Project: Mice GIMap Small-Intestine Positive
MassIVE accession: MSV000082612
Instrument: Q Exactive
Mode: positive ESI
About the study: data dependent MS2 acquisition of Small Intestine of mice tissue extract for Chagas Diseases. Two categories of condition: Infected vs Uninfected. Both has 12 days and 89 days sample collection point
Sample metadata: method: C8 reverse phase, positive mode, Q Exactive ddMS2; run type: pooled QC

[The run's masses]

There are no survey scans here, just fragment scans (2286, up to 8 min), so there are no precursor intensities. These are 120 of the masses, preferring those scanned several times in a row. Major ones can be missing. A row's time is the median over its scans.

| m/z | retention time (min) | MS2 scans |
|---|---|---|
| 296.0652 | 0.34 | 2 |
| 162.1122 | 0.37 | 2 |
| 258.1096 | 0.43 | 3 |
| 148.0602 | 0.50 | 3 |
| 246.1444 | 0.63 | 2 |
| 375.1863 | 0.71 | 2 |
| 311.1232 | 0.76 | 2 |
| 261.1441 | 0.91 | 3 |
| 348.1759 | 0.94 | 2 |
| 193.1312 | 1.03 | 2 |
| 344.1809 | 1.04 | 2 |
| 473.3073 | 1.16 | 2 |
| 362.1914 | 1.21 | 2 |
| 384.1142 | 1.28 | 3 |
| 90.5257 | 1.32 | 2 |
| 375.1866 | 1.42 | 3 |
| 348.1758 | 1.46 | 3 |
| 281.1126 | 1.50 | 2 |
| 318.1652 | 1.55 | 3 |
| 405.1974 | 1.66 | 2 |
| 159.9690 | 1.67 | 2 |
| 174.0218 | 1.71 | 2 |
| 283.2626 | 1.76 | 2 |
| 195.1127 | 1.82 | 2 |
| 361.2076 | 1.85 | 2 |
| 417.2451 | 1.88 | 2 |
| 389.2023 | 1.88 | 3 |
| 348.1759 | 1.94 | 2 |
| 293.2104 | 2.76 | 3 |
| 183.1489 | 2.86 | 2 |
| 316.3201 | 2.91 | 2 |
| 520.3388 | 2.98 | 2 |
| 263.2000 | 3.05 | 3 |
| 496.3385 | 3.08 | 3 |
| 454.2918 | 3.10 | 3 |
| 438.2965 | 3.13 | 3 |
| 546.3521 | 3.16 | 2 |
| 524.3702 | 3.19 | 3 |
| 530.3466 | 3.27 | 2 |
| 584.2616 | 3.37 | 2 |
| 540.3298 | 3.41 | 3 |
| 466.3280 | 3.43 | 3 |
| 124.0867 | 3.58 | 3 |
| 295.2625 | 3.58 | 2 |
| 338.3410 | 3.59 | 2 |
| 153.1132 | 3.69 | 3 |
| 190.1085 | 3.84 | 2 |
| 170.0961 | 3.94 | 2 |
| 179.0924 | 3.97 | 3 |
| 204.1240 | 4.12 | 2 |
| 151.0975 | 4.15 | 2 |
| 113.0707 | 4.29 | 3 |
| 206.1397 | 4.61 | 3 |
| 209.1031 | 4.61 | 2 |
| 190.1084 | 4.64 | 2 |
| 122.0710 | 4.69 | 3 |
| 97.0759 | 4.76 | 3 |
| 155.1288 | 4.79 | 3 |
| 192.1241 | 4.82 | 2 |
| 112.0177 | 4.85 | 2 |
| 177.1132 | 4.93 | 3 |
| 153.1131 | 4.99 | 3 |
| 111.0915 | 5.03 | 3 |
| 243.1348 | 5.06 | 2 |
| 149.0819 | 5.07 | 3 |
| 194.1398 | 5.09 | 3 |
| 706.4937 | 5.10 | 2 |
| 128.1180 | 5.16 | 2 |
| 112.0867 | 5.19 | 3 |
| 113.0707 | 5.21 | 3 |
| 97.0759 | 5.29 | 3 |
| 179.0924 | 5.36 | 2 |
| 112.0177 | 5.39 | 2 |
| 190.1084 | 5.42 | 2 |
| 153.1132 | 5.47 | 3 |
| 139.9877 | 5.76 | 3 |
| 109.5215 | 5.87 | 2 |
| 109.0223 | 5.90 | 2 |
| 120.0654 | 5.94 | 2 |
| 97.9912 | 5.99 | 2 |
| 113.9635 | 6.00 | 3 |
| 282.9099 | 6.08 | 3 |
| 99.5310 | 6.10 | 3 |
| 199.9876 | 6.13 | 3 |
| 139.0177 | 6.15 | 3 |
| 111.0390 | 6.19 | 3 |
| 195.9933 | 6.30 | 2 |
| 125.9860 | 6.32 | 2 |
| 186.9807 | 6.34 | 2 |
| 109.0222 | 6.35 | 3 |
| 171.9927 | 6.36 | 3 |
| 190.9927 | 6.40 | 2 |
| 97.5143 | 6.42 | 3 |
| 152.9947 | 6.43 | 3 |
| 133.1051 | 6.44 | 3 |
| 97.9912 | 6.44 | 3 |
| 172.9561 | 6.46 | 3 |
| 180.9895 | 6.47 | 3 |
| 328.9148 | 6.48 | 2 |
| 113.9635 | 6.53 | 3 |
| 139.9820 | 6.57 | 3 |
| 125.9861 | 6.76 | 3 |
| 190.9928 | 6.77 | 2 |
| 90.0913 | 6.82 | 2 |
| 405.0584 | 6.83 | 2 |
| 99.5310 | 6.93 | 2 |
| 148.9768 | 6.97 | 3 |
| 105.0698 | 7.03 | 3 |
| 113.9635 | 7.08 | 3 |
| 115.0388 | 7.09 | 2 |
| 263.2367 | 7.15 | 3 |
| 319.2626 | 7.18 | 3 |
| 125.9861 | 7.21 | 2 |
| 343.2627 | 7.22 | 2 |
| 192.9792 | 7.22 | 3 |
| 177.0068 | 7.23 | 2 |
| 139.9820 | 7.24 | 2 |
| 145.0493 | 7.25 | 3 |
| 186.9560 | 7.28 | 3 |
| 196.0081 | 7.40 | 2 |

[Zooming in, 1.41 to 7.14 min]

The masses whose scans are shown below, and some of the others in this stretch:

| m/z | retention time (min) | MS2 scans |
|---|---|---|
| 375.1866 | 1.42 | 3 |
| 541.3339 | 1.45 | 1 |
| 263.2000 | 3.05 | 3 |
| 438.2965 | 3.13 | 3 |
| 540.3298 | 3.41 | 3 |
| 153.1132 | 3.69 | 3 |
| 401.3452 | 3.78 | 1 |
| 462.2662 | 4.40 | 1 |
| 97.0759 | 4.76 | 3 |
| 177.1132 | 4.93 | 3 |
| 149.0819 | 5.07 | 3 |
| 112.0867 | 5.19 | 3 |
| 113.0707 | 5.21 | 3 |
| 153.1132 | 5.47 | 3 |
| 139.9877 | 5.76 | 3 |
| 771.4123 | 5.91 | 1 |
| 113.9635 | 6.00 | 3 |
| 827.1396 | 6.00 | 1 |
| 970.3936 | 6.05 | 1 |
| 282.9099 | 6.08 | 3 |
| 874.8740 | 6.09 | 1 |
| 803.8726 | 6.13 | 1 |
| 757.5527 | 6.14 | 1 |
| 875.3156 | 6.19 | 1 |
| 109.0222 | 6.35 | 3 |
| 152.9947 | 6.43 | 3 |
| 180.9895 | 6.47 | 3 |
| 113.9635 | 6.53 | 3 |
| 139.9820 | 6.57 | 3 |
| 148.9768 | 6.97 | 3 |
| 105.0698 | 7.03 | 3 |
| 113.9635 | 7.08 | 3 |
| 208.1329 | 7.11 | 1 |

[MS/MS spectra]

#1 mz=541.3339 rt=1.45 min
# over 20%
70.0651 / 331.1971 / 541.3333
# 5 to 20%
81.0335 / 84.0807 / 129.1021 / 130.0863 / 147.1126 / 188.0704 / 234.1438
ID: Ion formula probably C25H45N6O7+. Confidence 0.56.
Fragment ions: 70.0651 C4H8N+ | 81.0335 C5H5O+ | 84.0807 C5H10N+ | 129.1021 C6H13N2O+ | 130.0863 C6H12NO2+ | 147.1126 C6H15N2O2+ | 188.0704 C11H10NO2+ | 234.1438 C9H20N3O4+ | 331.1971 C14H27N4O5+ | 541.3333 precursor

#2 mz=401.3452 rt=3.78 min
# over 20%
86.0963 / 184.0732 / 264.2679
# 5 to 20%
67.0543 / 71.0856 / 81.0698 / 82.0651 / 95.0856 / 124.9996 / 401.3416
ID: By mass alone: 95.0856 C7H11+, 86.0963 C5H12N+, 82.0651 C5H8N+, 81.0698 C6H9+, 71.0856 C5H11+, 67.0543 C5H7+.

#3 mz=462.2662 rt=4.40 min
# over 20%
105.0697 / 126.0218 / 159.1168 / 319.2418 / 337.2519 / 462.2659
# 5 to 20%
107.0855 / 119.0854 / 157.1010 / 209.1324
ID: Ion formula probably C26H40NO4S+. Confidence 0.64.
Fragment ions: 105.0697 C8H9+ | 107.0855 C8H11+ | 119.0854 C9H11+ | 126.0218 C2H8NO3S+ | 157.1010 C12H13+ | 159.1168 C12H15+ | 209.1324 C16H17+ | 319.2418 C24H31+ | 337.2519 C24H33O+ (C2H7NO3S lost) | 462.2659 precursor

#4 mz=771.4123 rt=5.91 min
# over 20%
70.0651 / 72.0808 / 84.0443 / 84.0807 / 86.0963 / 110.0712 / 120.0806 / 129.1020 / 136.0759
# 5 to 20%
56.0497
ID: By mass alone: 136.0759 C8H10NO+, 129.1020 C6H13N2O+, 120.0806 C8H10N+, 110.0712 C5H8N3+, 86.0963 C5H12N+, 84.0807 C5H10N+, 84.0443 C4H6NO+, 72.0808 C4H10N+, 70.0651 C4H8N+, 56.0497 C3H6N+. Commonly read as 136.0759 (tyrosine immonium), 120.0806 (phenylalanine immonium), 110.0712 (histidine immonium), though other structures fit.

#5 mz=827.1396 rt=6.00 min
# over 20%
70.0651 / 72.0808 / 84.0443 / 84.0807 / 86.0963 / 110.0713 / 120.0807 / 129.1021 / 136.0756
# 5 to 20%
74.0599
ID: By mass alone: 136.0756 C8H10NO+, 129.1021 C6H13N2O+, 120.0807 C8H10N+, 110.0713 C5H8N3+, 86.0963 C5H12N+, 84.0807 C5H10N+, 84.0443 C4H6NO+, 74.0599 C3H8NO+, 72.0808 C4H10N+, 70.0651 C4H8N+. Commonly read as 136.0756 (tyrosine immonium), 120.0807 (phenylalanine immonium), 110.0713 (histidine immonium), though other structures fit.

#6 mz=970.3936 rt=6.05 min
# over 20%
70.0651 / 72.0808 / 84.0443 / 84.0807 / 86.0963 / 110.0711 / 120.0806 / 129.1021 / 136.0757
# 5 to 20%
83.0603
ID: By mass alone: 136.0757 C8H10NO+, 129.1021 C6H13N2O+, 120.0806 C8H10N+, 110.0711 C5H8N3+, 86.0963 C5H12N+, 84.0807 C5H10N+, 84.0443 C4H6NO+, 83.0603 C4H7N2+, 72.0808 C4H10N+, 70.0651 C4H8N+. Commonly read as 136.0757 (tyrosine immonium), 120.0806 (phenylalanine immonium), 110.0711 (histidine immonium), though other structures fit.

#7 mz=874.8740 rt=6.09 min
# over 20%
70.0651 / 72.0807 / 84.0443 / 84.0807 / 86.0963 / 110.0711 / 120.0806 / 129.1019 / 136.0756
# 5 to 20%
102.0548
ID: By mass alone: 136.0756 C8H10NO+, 129.1019 C6H13N2O+, 120.0806 C8H10N+, 110.0711 C5H8N3+, 102.0548 C4H8NO2+, 86.0963 C5H12N+, 84.0807 C5H10N+, 84.0443 C4H6NO+, 72.0807 C4H10N+, 70.0651 C4H8N+. Commonly read as 136.0756 (tyrosine immonium), 120.0806 (phenylalanine immonium), 110.0711 (histidine immonium), though other structures fit.

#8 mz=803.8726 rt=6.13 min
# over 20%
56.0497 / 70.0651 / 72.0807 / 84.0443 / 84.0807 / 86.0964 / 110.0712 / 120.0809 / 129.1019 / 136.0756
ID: By mass alone: 136.0756 C8H10NO+, 129.1019 C6H13N2O+, 120.0809 C8H10N+, 110.0712 C5H8N3+, 86.0964 C5H12N+, 84.0807 C5H10N+, 84.0443 C4H6NO+, 72.0807 C4H10N+, 70.0651 C4H8N+, 56.0497 C3H6N+. Commonly read as 136.0756 (tyrosine immonium), 120.0809 (phenylalanine immonium), 110.0712 (histidine immonium), though other structures fit.

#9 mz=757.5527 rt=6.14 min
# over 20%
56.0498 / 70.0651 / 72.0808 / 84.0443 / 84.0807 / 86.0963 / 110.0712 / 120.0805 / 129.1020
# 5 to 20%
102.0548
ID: Tentative formulas, best first: C37H73N8O8+, score 0.11. By mass alone: 129.1020 C6H13N2O+, 120.0805 C8H10N+, 110.0712 C5H8N3+, 102.0548 C4H8NO2+, 86.0963 C5H12N+, 84.0807 C5H10N+, 84.0443 C4H6NO+, 72.0808 C4H10N+, 70.0651 C4H8N+, 56.0498 C3H6N+. Commonly read as 120.0805 (phenylalanine immonium), 110.0712 (histidine immonium), 86.0963 (leucine or isoleucine immonium), though other structures fit.

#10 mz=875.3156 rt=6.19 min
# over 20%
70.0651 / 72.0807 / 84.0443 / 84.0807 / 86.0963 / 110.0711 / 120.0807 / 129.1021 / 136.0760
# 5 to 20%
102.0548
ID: By mass alone: 136.0760 C8H10NO+, 129.1021 C6H13N2O+, 120.0807 C8H10N+, 110.0711 C5H8N3+, 102.0548 C4H8NO2+, 86.0963 C5H12N+, 84.0807 C5H10N+, 84.0443 C4H6NO+, 72.0807 C4H10N+, 70.0651 C4H8N+. Commonly read as 136.0760 (tyrosine immonium), 120.0807 (phenylalanine immonium), 110.0711 (histidine immonium), though other structures fit.

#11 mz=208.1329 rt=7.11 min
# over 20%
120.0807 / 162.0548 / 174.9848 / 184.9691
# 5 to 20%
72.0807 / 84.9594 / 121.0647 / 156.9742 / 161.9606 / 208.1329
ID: Ion formula probably C12H18NO2+. The call may need more than this one scan. Much of the strong signal is not assigned to this ion.

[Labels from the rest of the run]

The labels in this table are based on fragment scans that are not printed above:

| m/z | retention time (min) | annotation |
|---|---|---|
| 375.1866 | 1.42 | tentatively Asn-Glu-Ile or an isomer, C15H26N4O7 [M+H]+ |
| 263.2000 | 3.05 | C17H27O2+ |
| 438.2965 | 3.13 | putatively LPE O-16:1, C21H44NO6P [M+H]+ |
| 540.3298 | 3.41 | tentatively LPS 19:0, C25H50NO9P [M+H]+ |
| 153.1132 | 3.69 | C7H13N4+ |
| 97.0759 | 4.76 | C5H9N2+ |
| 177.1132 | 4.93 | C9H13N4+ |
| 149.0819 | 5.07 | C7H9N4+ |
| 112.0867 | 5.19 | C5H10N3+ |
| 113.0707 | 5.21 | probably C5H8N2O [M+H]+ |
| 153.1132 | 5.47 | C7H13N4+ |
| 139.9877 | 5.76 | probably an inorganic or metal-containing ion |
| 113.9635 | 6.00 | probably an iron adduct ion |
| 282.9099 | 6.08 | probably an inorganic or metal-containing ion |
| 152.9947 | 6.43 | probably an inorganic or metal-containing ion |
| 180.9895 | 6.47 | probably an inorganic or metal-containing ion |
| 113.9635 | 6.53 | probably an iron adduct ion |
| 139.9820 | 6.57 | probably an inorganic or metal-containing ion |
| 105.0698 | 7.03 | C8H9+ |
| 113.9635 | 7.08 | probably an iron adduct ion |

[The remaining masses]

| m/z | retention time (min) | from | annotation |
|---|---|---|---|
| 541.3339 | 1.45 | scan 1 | tentatively C25H45N6O7+ |
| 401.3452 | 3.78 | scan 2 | unassigned |
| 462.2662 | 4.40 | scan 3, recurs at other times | tentatively C26H40NO4S+ (perhaps background, or a peak's tail) |
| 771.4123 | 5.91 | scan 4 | unassigned |
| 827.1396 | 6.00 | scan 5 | unassigned |
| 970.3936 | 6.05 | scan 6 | unassigned |
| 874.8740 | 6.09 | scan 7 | unassigned |
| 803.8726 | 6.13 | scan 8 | unassigned |
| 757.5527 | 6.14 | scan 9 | unassigned |
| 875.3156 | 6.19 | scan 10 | unassigned |
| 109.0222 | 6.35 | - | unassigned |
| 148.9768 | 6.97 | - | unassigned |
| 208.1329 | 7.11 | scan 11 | tentatively C12H18NO2+ (the spectrum may be mixed) |